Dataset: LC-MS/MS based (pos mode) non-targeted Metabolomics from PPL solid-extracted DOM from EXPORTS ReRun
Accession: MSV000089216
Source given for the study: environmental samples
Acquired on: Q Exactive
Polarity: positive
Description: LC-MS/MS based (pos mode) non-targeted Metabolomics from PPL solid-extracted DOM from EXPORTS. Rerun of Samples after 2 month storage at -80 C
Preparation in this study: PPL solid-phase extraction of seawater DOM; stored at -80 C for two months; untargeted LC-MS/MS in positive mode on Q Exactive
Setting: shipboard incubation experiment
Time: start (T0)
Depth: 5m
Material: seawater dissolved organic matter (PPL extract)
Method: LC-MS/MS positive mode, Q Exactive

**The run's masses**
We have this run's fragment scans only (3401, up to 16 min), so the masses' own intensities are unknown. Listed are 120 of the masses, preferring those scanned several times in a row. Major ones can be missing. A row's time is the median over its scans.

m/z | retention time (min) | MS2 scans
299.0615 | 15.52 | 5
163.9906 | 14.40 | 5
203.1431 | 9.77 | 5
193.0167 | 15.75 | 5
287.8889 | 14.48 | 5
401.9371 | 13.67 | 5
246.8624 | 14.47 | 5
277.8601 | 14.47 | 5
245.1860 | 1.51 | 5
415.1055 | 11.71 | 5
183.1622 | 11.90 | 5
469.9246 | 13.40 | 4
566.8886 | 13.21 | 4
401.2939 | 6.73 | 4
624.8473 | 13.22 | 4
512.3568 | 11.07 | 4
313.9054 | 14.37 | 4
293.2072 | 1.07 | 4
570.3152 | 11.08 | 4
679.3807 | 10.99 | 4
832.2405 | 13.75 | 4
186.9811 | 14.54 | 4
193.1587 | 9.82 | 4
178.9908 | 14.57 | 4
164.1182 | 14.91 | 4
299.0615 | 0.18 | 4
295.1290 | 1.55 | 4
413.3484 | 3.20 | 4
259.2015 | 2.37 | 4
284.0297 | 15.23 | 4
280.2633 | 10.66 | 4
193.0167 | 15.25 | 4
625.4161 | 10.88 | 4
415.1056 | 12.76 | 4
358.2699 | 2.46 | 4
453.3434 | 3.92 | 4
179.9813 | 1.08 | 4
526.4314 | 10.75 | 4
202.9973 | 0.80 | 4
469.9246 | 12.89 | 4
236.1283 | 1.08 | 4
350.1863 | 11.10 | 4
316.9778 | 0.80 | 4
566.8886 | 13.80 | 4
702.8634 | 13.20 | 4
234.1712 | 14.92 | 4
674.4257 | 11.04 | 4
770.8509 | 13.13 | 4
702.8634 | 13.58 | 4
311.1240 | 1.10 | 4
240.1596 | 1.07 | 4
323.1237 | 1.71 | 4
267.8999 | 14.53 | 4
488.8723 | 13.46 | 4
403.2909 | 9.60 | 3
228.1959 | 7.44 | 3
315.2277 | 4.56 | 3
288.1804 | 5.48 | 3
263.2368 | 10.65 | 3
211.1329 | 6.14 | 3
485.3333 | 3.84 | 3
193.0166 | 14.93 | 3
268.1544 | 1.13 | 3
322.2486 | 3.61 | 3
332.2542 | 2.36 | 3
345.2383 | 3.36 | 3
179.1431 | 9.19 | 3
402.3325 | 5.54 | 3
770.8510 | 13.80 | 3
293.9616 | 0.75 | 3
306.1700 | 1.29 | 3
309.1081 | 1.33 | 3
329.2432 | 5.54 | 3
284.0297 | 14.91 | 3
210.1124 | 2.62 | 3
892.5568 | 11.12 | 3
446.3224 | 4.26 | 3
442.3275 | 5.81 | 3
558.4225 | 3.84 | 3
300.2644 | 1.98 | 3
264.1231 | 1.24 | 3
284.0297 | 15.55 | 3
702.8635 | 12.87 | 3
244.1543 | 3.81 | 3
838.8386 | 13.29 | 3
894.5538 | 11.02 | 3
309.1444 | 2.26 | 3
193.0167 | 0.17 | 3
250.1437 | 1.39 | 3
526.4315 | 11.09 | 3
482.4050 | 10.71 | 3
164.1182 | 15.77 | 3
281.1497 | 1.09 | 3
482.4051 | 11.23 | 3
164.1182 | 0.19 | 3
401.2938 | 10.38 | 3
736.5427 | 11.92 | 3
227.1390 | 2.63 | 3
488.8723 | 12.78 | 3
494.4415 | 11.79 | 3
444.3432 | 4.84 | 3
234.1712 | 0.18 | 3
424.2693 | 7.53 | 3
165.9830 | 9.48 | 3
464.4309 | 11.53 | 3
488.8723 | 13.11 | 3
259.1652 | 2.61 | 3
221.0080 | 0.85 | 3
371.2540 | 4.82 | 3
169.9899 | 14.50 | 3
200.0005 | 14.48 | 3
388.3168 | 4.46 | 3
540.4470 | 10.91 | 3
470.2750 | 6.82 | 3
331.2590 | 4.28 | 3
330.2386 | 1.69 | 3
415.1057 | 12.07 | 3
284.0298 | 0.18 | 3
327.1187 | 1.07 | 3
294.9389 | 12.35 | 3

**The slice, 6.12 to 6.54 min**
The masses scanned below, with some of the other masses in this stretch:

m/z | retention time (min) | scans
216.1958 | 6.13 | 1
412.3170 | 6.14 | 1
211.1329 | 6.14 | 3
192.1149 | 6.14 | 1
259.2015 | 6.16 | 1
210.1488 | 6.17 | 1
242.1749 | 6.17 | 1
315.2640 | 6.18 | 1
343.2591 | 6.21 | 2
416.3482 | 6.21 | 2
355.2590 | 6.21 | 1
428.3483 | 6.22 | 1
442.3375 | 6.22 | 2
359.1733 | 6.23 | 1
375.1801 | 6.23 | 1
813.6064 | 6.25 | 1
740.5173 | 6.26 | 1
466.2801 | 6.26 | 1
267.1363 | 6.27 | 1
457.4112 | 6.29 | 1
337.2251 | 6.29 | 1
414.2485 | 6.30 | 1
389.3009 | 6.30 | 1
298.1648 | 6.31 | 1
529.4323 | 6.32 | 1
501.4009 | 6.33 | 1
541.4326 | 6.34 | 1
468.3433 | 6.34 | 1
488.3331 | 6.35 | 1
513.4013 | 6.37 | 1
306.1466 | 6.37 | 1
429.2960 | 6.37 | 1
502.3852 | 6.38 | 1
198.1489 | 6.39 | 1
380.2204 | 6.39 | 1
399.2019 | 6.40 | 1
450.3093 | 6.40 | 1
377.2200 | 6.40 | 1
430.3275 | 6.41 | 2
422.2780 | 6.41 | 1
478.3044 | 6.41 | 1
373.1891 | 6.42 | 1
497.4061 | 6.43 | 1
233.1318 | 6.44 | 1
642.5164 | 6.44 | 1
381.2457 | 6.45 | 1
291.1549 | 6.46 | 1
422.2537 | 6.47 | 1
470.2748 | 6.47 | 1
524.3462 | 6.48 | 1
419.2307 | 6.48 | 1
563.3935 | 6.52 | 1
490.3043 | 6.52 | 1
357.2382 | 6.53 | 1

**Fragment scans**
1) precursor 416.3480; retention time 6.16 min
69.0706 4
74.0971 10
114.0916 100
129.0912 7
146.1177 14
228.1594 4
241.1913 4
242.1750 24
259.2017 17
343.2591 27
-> Tentative formulas, best first: C22H46N3O4+, score 0.84. The first would be C22H45N3O4 as [M+H]+. Under C22H46N3O4+: fragment formulas: 343.2591 C18H35N2O4+, 259.2017 C13H27N2O3+, 242.1750 C13H24NO3+, 241.1913 C13H25N2O2+, 146.1177 C7H16NO2+, 129.0912 C7H13O2+, 114.0916 C6H12NO+, 74.0971 C4H12N+.

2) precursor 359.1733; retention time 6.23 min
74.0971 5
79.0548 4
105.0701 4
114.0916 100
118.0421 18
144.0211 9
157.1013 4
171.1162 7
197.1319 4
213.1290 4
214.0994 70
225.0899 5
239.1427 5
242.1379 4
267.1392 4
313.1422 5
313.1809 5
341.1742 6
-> Fragments with one fitting formula: 114.0916 C6H12NO+, 74.0971 C4H12N+.

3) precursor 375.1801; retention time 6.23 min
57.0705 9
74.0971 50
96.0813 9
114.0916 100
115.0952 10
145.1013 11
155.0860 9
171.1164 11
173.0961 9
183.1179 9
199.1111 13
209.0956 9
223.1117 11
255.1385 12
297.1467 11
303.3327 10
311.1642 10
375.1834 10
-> Tentative composition C21H27O6+. Some main peaks are unassigned, so the spectrum may be mixed.

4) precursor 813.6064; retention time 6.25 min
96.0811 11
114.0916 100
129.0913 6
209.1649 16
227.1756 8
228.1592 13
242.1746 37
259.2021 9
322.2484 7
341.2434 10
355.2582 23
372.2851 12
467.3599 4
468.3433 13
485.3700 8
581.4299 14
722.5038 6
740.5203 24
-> Fragments with one fitting formula: 129.0913 C7H13O2+, 114.0916 C6H12NO+, 96.0811 C6H10N+.

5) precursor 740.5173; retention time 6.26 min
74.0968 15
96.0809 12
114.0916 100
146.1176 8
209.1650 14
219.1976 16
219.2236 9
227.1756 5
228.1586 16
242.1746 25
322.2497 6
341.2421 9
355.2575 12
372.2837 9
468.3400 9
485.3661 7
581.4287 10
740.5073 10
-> Tentatively COC(=O)CCCCCNC(=O)CCCCCNC(=O)CCCCCNC(=O)CCCCCNC(=O)CCCCCNC(=O)CCCCC(=O)OC or a related isomer (C38H69N5O9, [M+H]+). Confidence 0.52.
Peaks:
  581.4287 C31H57N4O6+ (loss of C7H13NO3)
  468.3400 C20H46N5O7+
  322.2497 C18H32N3O2+
  227.1756 C12H23N2O2+
  209.1650 C12H21N2O+
  146.1176 C7H16NO2+
  114.0916 C6H12NO+
  96.0809 C6H10N+
  74.0968 C4H12N+
Structure candidates for C38H69N5O9 [M+H]+, most likely first:
  COC(=O)CCCCCNC(=O)CCCCCNC(=O)CCCCCNC(=O)CCCCCNC(=O)CCCCCNC(=O)CCCCC(=O)OC, p=0.41
  not listed, p=0.59

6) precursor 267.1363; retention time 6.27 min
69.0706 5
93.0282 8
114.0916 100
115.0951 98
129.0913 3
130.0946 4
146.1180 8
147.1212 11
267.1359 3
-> Fragments with one fitting formula: 146.1180 C7H16NO2+, 114.0916 C6H12NO+.

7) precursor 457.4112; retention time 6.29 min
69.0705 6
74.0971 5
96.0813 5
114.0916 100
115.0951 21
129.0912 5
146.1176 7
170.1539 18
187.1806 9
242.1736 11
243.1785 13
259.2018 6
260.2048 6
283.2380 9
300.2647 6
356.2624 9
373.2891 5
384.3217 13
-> Fragments with one fitting formula: 170.1539 C10H20NO+, 146.1176 C7H16NO2+, 114.0916 C6H12NO+, 96.0813 C6H10N+, 69.0705 C5H9+. Tentative formulas, best first: C25H53N4O3+, score 0.26.

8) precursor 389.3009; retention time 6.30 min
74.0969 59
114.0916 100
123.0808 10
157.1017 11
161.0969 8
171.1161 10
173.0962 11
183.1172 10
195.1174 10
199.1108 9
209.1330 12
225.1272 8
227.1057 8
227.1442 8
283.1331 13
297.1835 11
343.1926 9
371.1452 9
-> Fragments with one fitting formula: 157.1017 C12H13+, 123.0808 C8H11O+, 114.0916 C6H12NO+, 74.0969 C4H12N+. Tentative formulas, best first: C20H41N2O5+, score 0.38.

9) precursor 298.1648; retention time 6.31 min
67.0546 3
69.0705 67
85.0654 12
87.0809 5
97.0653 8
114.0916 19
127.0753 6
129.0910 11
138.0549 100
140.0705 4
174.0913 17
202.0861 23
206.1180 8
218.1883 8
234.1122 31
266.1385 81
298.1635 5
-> Likely formula C15H23NO5 ([M+H]+, ion C15H24NO5+). Confidence 0.74.
Peaks:
  298.1635 precursor
  266.1385 C14H20NO4+ (loss of CH4O)
  234.1122 C13H16NO3+
  206.1180 C12H16NO2+ (loss of C3H8O3)
  202.0861 C12H12NO2+
  140.0705 C7H10NO2+ (loss of C8H14O3)
  138.0549 C7H8NO2+ (loss of C8H16O3)
  129.0910 C7H13O2+ (loss of C8H11NO3)
  127.0753 C7H11O2+ (loss of C8H13NO3)
  114.0916 C6H12NO+ (loss of C9H12O4)
  97.0653 C6H9O+
  87.0809 C5H11O+
  85.0654 C5H9O+
  69.0705 C5H9+

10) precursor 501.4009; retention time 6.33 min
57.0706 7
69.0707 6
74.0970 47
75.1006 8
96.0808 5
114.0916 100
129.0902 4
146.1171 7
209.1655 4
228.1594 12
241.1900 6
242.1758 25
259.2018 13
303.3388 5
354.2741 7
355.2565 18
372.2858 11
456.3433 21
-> Precursor loses C2H7N to 456.3433. Fragments with one fitting formula: 114.0916 C6H12NO+, 74.0970 C4H12N+. Tentative formulas, best first: C26H53N4O5+, score 0.33.

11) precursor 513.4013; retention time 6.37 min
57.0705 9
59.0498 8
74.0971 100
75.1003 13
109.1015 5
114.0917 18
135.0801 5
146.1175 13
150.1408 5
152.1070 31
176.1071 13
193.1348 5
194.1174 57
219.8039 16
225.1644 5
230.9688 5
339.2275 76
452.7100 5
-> Fragments with one fitting formula: 152.1070 C9H14NO+, 146.1175 C7H16NO2+, 114.0917 C6H12NO+, 74.0971 C4H12N+, 59.0498 C3H7O+, 57.0705 C4H9+.

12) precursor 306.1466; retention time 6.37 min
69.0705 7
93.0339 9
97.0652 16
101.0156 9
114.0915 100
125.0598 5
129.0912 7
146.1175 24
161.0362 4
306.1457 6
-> Tentative composition C14H25ClNO4+. Confidence 0.55.
Peaks:
  306.1457 precursor
  146.1175 C7H16NO2+ (loss of C7H9ClO2)
  129.0912 C7H13O2+ (loss of C7H12ClNO2)
  125.0598 C7H9O2+ (loss of C7H16ClNO2)
  114.0915 C6H12NO+ (loss of C8H13ClO3)
  101.0156 C5H6Cl+
  97.0652 C6H9O+
  93.0339 C6H5O+
  69.0705 C5H9+

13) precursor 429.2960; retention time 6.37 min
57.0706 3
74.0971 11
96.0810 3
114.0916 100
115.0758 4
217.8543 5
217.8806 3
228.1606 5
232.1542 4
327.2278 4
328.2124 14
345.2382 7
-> Likely formula C22H40N2O6 ([M+H]+, ion C22H41N2O6+). Confidence 0.75.
Peaks:
  328.2124 C17H30NO5+ (loss of C5H11NO)
  327.2278 C17H31N2O4+ (loss of C5H10O2)
  228.1606 C12H22NO3+
  115.0758 C6H11O2+
  114.0916 C6H12NO+
  74.0971 C4H12N+

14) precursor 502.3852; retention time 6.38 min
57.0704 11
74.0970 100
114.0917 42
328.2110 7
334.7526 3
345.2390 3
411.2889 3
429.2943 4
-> Fragments with one fitting formula: 114.0917 C6H12NO+, 74.0970 C4H12N+, 57.0704 C4H9+. Tentative formulas, best first: C26H52N3O6+, score 0.40.

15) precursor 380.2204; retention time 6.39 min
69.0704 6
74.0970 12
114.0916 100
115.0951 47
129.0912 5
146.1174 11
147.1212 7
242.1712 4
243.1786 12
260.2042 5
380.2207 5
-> Fragments with one fitting formula: 129.0912 C7H13O2+, 114.0916 C6H12NO+, 74.0970 C4H12N+, 69.0704 C5H9+.

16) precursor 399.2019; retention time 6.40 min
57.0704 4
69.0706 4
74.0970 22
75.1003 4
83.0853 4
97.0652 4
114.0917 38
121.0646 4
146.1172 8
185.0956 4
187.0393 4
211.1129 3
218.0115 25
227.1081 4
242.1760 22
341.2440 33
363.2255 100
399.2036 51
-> Tentative composition C18H33ClN2NaO4+. Confidence 0.67.
Peaks:
  399.2036 precursor
  363.2255 C18H32N2NaO4+ (loss of HCl)
  341.2440 C18H33N2O4+ (loss of ClNa)
  242.1760 C13H24NO3+ (loss of C5H9ClNNaO)
  146.1172 C7H16NO2+
  121.0646 C8H9O+
  114.0917 C6H12NO+
  97.0652 C6H9O+
  74.0970 C4H12N+
  69.0706 C5H9+

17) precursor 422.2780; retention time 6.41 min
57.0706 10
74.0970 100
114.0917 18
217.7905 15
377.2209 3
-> Fragments with one fitting formula: 114.0917 C6H12NO+, 74.0970 C4H12N+.

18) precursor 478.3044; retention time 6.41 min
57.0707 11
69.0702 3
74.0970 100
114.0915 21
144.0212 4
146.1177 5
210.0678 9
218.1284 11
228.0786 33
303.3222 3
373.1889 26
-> Fragments with one fitting formula: 114.0915 C6H12NO+, 74.0970 C4H12N+.

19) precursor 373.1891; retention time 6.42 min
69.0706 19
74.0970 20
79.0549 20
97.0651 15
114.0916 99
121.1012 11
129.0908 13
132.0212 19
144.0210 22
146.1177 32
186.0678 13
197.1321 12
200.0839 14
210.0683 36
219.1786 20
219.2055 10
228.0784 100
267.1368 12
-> Fragments with one fitting formula: 146.1177 C7H16NO2+, 129.0908 C7H13O2+, 121.1012 C9H13+, 114.0916 C6H12NO+, 97.0651 C6H9O+, 79.0549 C6H7+, 74.0970 C4H12N+, 69.0706 C5H9+.

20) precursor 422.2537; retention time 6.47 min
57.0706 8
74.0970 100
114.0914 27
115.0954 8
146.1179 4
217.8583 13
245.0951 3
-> The ion is C23H36NO6+. A better scan would help confirm this. Confidence 0.90.
Peaks:
  146.1179 C7H16NO2+
  114.0914 C6H12NO+
  74.0970 C4H12N+
  57.0706 C4H9+

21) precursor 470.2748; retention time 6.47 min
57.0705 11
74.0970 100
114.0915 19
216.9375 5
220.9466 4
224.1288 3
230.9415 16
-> Fragments with one fitting formula: 114.0915 C6H12NO+, 74.0970 C4H12N+, 57.0705 C4H9+. Tentative formulas, best first: C24H40NO8+, score 0.70.

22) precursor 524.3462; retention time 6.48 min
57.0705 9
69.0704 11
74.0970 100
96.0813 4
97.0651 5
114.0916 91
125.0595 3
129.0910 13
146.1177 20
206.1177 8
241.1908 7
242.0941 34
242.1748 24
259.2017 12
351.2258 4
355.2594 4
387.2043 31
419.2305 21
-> Fragments with one fitting formula: 146.1177 C7H16NO2+, 129.0910 C7H13O2+, 114.0916 C6H12NO+, 97.0651 C6H9O+, 74.0970 C4H12N+, 69.0704 C5H9+, 57.0705 C4H9+.

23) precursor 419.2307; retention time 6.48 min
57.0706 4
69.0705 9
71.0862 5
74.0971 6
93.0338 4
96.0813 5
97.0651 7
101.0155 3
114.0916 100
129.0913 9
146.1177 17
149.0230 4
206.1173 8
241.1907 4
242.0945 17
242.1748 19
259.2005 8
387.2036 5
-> Fragments with one fitting formula: 146.1177 C7H16NO2+, 129.0913 C7H13O2+, 114.0916 C6H12NO+, 97.0651 C6H9O+, 74.0971 C4H12N+, 69.0705 C5H9+.

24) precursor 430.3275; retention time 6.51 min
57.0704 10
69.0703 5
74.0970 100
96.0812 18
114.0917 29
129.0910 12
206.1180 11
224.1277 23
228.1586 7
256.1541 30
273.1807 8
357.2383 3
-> Fragments with one fitting formula: 129.0910 C7H13O2+, 114.0917 C6H12NO+, 96.0812 C6H10N+, 74.0970 C4H12N+, 69.0703 C5H9+, 57.0704 C4H9+. Tentative formulas, best first: C22H44N3O5+, score 0.44.

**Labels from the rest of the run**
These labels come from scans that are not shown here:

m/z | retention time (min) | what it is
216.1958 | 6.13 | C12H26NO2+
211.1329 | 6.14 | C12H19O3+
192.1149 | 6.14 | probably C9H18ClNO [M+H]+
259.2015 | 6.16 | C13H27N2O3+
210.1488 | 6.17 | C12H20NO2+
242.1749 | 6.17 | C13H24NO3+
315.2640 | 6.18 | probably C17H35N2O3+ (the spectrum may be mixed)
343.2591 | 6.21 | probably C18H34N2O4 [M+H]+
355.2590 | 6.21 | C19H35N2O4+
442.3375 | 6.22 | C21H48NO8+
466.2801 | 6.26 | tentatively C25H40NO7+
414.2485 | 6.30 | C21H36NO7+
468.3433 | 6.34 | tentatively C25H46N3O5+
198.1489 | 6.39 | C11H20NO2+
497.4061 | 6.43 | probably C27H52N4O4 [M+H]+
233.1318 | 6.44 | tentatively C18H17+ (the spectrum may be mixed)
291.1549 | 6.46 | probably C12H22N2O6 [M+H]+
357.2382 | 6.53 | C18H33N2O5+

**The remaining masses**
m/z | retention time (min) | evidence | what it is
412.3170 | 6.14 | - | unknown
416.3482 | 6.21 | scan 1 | unknown
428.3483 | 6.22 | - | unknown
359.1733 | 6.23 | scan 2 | unknown
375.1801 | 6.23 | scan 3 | tentatively C21H27O6+ (the spectrum may be mixed)
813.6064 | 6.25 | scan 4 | unknown
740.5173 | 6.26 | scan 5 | tentatively COC(=O)CCCCCNC(=O)CCCCCNC(=O)CCCCCNC(=O)CCCCCNC(=O)CCCCCNC(=O)CCCCC(=O)OC or an isomer, C38H69N5O9 [M+H]+, usually a lab contaminant
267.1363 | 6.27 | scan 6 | unknown
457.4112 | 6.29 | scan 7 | unknown
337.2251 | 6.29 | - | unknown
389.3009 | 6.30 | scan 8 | unknown
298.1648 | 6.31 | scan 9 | probably C15H23NO5 [M+H]+
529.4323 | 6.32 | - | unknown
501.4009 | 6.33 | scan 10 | unknown
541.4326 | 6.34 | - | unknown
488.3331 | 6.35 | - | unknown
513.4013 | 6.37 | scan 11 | unknown
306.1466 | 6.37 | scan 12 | tentatively C14H25ClNO4+
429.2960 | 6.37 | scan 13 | probably C22H40N2O6 [M+H]+
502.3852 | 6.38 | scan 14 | unknown
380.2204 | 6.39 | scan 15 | unknown
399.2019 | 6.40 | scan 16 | tentatively C18H33ClN2NaO4+
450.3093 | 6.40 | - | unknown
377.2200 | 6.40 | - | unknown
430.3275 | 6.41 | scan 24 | unknown
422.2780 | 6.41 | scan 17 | unknown
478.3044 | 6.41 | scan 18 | unknown
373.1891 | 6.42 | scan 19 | unknown
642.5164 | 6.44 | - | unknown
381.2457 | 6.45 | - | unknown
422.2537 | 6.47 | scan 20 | probably C23H36NO6+
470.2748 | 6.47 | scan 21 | unknown
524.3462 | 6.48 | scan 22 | unknown
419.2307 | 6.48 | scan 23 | unknown
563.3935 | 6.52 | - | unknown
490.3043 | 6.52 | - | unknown